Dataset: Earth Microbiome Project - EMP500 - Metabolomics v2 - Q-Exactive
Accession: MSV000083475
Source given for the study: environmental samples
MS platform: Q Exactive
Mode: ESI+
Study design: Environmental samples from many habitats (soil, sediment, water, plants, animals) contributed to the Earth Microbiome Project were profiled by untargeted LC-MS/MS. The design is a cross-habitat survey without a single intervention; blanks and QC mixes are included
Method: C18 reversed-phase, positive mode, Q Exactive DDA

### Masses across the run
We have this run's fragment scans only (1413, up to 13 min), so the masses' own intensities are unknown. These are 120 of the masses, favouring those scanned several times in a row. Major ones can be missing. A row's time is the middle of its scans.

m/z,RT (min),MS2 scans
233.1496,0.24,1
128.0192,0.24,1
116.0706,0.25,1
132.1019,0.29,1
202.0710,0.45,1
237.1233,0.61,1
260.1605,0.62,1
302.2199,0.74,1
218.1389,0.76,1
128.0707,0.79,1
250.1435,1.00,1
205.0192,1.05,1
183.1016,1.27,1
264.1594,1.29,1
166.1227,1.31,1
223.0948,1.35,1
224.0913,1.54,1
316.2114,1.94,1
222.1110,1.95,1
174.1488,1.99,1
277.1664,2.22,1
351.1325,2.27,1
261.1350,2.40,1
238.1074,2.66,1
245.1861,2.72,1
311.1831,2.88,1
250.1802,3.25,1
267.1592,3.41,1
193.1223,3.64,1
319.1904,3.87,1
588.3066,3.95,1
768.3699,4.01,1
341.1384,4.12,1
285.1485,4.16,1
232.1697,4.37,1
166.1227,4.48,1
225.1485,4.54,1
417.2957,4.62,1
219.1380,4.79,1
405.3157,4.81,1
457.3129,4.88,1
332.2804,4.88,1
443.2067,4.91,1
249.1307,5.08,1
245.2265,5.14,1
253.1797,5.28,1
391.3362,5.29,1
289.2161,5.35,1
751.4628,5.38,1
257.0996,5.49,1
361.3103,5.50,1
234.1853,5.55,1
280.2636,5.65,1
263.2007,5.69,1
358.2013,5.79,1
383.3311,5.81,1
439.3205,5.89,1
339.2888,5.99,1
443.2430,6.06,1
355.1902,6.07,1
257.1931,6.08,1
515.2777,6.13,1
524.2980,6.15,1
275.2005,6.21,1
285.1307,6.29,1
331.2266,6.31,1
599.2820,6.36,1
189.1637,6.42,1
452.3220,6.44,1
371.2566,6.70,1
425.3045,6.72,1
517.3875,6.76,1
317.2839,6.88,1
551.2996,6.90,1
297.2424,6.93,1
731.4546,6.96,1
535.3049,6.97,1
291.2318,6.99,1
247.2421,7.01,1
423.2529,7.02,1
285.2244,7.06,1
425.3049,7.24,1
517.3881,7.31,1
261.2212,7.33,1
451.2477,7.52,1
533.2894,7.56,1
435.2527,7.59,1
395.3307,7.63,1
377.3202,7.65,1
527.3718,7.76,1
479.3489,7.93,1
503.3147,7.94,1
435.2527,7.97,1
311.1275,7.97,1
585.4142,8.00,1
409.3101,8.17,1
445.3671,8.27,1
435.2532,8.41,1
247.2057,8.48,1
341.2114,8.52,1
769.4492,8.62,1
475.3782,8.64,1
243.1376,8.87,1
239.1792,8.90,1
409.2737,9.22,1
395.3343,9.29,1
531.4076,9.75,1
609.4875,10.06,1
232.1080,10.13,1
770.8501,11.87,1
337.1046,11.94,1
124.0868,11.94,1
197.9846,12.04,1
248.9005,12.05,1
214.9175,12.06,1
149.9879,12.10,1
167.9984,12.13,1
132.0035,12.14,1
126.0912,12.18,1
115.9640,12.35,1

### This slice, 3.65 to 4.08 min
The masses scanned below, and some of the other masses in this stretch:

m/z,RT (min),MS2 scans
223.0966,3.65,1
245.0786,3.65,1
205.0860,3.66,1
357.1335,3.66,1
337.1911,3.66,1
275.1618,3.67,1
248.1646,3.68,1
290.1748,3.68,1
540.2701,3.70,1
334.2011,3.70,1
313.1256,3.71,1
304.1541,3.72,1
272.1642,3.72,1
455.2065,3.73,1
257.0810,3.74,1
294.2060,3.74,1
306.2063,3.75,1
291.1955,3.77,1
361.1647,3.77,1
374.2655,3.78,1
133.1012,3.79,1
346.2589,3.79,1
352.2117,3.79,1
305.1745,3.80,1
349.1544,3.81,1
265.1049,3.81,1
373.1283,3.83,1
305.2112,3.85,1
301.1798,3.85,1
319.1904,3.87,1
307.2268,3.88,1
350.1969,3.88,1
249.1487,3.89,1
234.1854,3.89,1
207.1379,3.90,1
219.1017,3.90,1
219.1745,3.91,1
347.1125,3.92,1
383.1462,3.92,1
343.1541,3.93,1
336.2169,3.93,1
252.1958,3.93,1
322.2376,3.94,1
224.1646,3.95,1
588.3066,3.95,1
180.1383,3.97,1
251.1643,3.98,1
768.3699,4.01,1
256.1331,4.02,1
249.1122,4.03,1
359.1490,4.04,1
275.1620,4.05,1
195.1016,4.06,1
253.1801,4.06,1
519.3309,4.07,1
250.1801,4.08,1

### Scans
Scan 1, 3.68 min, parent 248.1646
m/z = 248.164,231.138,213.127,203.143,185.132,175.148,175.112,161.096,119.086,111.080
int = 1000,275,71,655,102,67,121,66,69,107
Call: Composition C15H22NO2+; not identified further.

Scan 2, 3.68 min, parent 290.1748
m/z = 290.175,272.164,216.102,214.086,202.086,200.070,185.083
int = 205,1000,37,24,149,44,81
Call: Composition C17H24NO3+; not identified further.

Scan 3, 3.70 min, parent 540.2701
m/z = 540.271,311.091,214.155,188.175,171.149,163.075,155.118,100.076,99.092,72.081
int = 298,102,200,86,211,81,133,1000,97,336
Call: Ion C29H38N3O7+, likely [M+H]+ of C29H37N3O7; structure open.

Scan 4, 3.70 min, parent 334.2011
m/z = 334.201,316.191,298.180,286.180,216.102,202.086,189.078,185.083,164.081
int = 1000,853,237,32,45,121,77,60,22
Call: Ion C19H28NO4+, likely [M+H]+ of C19H27NO4; structure open.
Possible structures for C19H27NO4 [M+H]+ (probability): Drotebanol, COc1ccc2c(c1OC)C13CCN(C)C(C2)C1(O)CCC(O)C3: 0.34 | other: 0.66

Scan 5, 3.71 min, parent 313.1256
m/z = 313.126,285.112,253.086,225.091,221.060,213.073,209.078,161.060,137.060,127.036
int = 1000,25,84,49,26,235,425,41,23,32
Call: Ion C13H22NaO7+, likely [M+Na]+ of C13H22O7; structure open.
Possible structures for C13H22O7 [M+Na]+ (probability): COC(=O)CC(C)OC(=O)CC(C)OC(=O)CC(C)O: 0.39 | other: 0.61

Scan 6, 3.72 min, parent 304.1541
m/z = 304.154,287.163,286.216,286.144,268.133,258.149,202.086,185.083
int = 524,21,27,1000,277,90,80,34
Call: Ion C17H22NO4+, likely [M+H]+ of C17H21NO4; structure open.
Possible structures for C17H21NO4 [M+H]+ (probability): Hydromorphinol, CN1CCC23c4c5ccc(O)c4OC2C(O)CCC3(O)C1C5: 0.17 | COc1cccc2c3c(c(=O)n(C)c12)C(O)C(O)C(C)(C)C3: 0.09 | 7-[3-(2-methoxyphenyl)-1,2-oxazol-5-yl]heptanoic acid, COc1ccccc1-c1cc(CCCCCCC(=O)O)on1: 0.04 | other: 0.70

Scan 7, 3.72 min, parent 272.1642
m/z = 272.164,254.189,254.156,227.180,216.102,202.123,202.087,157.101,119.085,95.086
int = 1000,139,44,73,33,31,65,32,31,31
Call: Neutral losses: C4H8 to 216.102. Ion formula probably C17H22NO2+.

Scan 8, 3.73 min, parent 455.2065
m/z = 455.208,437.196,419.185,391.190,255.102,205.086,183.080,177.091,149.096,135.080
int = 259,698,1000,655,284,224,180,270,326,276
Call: Composition C26H31O7+; not identified further.

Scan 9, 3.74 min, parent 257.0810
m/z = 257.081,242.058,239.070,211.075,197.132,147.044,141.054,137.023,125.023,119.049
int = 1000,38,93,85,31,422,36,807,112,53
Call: Neutral losses: H2O to 239.070, CH2O2 to 211.075. [M+H]+ of C15H12O4; probably isoliquiritigenin, O=C(C=Cc1ccc(O)cc1)c1ccc(O)cc1O or a near isomer. Likely class: Linear 1,3-diarylpropanoids.
Possible structures for C15H12O4 [M+H]+ (probability): isoliquiritigenin, O=C(C=Cc1ccc(O)cc1)c1ccc(O)cc1O: 0.41 | Liquiritigenin, O=C1CC(c2ccc(O)cc2)Oc2cc(O)ccc21: 0.12 | other: 0.47

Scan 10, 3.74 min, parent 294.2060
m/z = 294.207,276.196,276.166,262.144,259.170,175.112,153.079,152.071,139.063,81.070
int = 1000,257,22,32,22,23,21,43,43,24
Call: Ion C17H28NO3+, likely [M+H]+ of C17H27NO3; structure open.

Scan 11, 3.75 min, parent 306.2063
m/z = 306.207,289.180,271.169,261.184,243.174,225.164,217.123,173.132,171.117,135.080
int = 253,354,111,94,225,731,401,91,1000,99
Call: Composition C18H28NO3+; not identified further.

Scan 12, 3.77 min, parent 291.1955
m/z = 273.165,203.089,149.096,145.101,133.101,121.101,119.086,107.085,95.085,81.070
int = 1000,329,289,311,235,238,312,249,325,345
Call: Composition C18H27O3+; not identified further.

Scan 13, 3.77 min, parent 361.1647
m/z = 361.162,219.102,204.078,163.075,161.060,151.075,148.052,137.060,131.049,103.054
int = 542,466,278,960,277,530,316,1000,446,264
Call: Composition C20H25O6+; not identified further.

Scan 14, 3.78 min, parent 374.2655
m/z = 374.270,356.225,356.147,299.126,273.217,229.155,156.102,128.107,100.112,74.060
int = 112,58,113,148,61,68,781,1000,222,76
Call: Low-mass fragments fit 156.102 C8H14NO2+, 128.107 C7H14NO+, 100.112 C6H14N+, 74.060 C3H8NO+. Formula candidates: C18H36N3O5+, score 0.08. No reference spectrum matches.

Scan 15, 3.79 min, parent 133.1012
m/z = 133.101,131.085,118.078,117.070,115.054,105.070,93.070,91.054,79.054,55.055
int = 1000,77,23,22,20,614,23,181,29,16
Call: Composition C10H13+; not identified further.

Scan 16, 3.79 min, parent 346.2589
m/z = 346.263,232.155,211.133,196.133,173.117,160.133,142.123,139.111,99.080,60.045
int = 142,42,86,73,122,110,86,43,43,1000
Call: Ion formula probably C18H36NO5+. A better scan would help confirm this.

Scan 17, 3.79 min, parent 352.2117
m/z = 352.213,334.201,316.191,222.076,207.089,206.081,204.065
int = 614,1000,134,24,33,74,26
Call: Ion C19H30NO5+, likely [M+H]+ of C19H29NO5; structure open.

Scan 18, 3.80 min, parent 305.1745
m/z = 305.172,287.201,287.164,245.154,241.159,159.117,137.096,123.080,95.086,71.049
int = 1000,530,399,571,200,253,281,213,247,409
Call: Neutral losses: H2O to 287.164, C2H4O2 to 245.154, CH2O2 + H2O to 241.159. Low-mass fragments fit 137.096 C9H13O+, 123.080 C8H11O+, 95.086 C7H11+, 71.049 C4H7O+. No formula scored well. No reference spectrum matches.

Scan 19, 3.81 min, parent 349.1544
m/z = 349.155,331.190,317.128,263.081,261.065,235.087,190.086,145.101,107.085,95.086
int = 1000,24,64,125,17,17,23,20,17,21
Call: Neutral losses: CH4O to 317.128. Composition C21H21N2O3+; not identified further. A better scan would help confirm this.

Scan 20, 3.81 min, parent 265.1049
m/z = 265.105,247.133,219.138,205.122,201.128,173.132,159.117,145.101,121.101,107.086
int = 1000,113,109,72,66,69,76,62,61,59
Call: Ion C12H18NaO5+, likely [M+Na]+ of C12H18O5; structure open.

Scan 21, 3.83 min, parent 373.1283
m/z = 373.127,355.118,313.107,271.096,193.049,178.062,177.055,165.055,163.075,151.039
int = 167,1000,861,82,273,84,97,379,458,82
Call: Composition C20H21O7+; not identified further.

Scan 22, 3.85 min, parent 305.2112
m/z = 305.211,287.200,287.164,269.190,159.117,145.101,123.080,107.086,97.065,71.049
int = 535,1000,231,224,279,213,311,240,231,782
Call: Composition C19H29O3+; not identified further.

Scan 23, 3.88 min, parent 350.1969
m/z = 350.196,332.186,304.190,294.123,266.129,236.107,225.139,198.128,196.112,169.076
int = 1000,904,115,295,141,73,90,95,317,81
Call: Neutral losses: H2O to 332.186, CH2O2 to 304.190. No formula scored well. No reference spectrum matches.

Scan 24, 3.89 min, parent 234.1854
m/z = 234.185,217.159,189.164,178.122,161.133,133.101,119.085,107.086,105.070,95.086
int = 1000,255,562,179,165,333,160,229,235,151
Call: Composition C15H24NO+; not identified further.

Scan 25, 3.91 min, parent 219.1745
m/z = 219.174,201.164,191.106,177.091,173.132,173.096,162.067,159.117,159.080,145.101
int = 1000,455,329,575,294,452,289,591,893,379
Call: Neutral losses: H2O to 201.164, C2H6O to 173.132. Composition C15H23O+; not identified further.

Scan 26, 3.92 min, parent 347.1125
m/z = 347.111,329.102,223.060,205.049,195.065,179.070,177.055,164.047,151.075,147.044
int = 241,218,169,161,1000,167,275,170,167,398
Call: Ion C18H19O7+, likely [M+H]+ of C18H18O7; structure open.

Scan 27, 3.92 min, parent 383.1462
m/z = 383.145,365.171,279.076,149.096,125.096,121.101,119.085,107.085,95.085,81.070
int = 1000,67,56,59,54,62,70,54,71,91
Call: [M+Na]+ of C20H24O6, probably Triptolide, CC(C)C12OC1C1OC13C1(C)CCC4=C(COC4=O)C1CC1OC13C2O.
Possible structures for C20H24O6 [M+Na]+ (probability): Triptolide, CC(C)C12OC1C1OC13C1(C)CCC4=C(COC4=O)C1CC1OC13C2O: 0.80 | CC(C)C12CC3(O1)OC31C3(C)CCC4=C(COC4=O)C3CC3OC31C2O: 0.04 | other: 0.16

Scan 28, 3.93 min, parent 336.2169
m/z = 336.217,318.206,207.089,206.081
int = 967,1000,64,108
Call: Ion C19H30NO4+, likely [M+H]+ of C19H29NO4; structure open.
Possible structures for C19H29NO4 [M+H]+ (probability): CCCCCCCCC1CCC(=O)c2[nH]c(CO)c(OC)c(=O)c21: 0.07 | COc1c(C)[nH]c2c(c1=O)C(CCCCCCC(C)O)CCC2=O (in silico): 0.06 | other: 0.87

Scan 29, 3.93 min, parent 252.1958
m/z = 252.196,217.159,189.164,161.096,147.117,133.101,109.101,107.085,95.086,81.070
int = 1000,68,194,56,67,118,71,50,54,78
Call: Composition C15H26NO2+; not identified further.

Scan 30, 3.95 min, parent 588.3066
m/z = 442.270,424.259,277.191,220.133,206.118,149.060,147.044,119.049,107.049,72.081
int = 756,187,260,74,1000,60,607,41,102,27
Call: Low-mass fragments fit 107.049 C7H7O+. Formula candidates: C34H42N3O6+, score 0.47. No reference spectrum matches.

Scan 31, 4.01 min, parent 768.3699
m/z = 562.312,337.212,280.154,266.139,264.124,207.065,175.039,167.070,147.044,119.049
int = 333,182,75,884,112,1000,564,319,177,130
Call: Low-mass fragments fit 167.070 C9H11O3+. No formula scored well. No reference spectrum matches.

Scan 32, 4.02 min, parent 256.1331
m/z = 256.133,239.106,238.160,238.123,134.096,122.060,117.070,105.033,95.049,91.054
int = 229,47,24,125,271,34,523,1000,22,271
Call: Level 2: N-Benzoyl-L-phenylalaninol | C16H17NO2 | [M+H]+ | O=C(NC(CO)Cc1ccccc1)c1ccccc1

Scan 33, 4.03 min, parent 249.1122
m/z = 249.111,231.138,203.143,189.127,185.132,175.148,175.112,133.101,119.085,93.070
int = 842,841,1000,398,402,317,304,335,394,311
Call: Neutral losses: C2H2O3 to 175.112. Ion formula probably C14H17O4+.
Possible structures for C14H16O4 [M+H]+ (probability): Creolophin D, C=C1C(O)C2OC23CC2C4OC4(C)C(=O)C2C13C: 0.22 | CC1=C2CC3C(=O)CC4OC4C3(C)CC2OC1=O: 0.07 | CC1=CC2OC3CC4OC(=O)C2(CC1)C4(C)C3=O: 0.04 | other: 0.67

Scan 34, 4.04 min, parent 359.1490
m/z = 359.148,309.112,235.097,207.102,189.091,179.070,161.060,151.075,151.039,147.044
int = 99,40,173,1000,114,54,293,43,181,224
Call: Tentatively COc1cc(C(=O)C(C)C(C)C(=O)c2ccc(O)c(OC)c2)ccc1O or a related isomer (C20H22O6, [M+H]+).
Possible structures for C20H22O6 [M+H]+ (probability): COc1cc(C(=O)C(C)C(C)C(=O)c2ccc(O)c(OC)c2)ccc1O: 0.31 | COc1cc(C(=O)C2COC(c3ccc(O)c(OC)c3)C2C)ccc1O: 0.03 | other: 0.66

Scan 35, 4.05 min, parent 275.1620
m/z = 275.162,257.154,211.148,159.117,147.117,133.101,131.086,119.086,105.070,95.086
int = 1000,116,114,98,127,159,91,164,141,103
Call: Ion formula probably C15H24NaO3+. A better scan would help confirm this.

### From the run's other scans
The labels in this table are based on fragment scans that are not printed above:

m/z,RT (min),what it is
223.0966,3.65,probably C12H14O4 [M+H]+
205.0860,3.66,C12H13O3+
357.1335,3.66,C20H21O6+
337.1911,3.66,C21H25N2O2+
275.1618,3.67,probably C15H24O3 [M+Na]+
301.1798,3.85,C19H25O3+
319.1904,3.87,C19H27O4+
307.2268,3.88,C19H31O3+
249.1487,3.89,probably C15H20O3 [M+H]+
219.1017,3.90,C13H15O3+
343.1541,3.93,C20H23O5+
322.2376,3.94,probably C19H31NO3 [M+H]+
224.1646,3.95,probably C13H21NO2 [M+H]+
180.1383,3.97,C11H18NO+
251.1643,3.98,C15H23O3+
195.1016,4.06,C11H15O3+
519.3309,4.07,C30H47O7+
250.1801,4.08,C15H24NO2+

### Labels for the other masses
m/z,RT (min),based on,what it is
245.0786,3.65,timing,probably [M+Na]+ of the molecule that gives 223.0966 (C12H14O4)
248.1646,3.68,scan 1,C15H22NO2+
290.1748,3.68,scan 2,C17H24NO3+
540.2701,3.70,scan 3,probably C29H37N3O7 [M+H]+
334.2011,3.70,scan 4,probably C19H27NO4 [M+H]+
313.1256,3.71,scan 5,probably C13H22O7 [M+Na]+
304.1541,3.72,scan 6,probably C17H21NO4 [M+H]+
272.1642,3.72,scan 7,tentatively C17H22NO2+
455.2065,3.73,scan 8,C26H31O7+
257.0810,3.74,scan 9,"likely isoliquiritigenin or an isomer, C15H12O4 [M+H]+"
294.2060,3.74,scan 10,probably C17H27NO3 [M+H]+
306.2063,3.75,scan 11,C18H28NO3+
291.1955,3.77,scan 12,C18H27O3+
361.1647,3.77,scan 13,C20H25O6+
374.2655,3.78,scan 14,unassigned
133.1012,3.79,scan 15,C10H13+
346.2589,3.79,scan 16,tentatively C18H36NO5+
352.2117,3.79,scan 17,probably C19H29NO5 [M+H]+
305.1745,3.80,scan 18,unassigned
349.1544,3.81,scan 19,probably C21H21N2O3+
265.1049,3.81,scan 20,probably C12H18O5 [M+Na]+
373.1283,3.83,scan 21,C20H21O7+
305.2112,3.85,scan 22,C19H29O3+
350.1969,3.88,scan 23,unassigned
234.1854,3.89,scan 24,C15H24NO+
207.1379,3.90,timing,probably [M+H-NH3]+ of the molecule that gives 224.1646 (C13H21NO2)
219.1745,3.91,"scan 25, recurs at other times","C15H23O+ (perhaps background, or a peak's tail)"
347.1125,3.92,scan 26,probably C18H18O7 [M+H]+
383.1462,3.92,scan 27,"likely Triptolide, C20H24O6 [M+Na]+"
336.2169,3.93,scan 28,probably C19H29NO4 [M+H]+
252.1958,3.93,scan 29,C15H26NO2+
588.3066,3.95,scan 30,unassigned
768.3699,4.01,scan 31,unassigned
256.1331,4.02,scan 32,"putatively N-Benzoyl-L-phenylalaninol, C16H17NO2 [M+H]+"
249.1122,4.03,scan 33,tentatively C14H17O4+
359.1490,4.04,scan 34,"tentatively COc1cc(C(=O)C(C)C(C)C(=O)c2ccc(O)c(OC)c2)ccc1O or an isomer, C20H22O6 [M+H]+"
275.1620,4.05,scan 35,tentatively C15H24NaO3+
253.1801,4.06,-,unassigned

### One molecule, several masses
- At 3.65 min, 2 masses probably come from one molecule, C12H14O4: 223.0966 [M+H]+ and 245.0786 [M+Na]+.
- At 3.95 min, 2 masses probably come from one molecule, C13H21NO2: 224.1646 [M+H]+ and 207.1379 [M+H-NH3]+.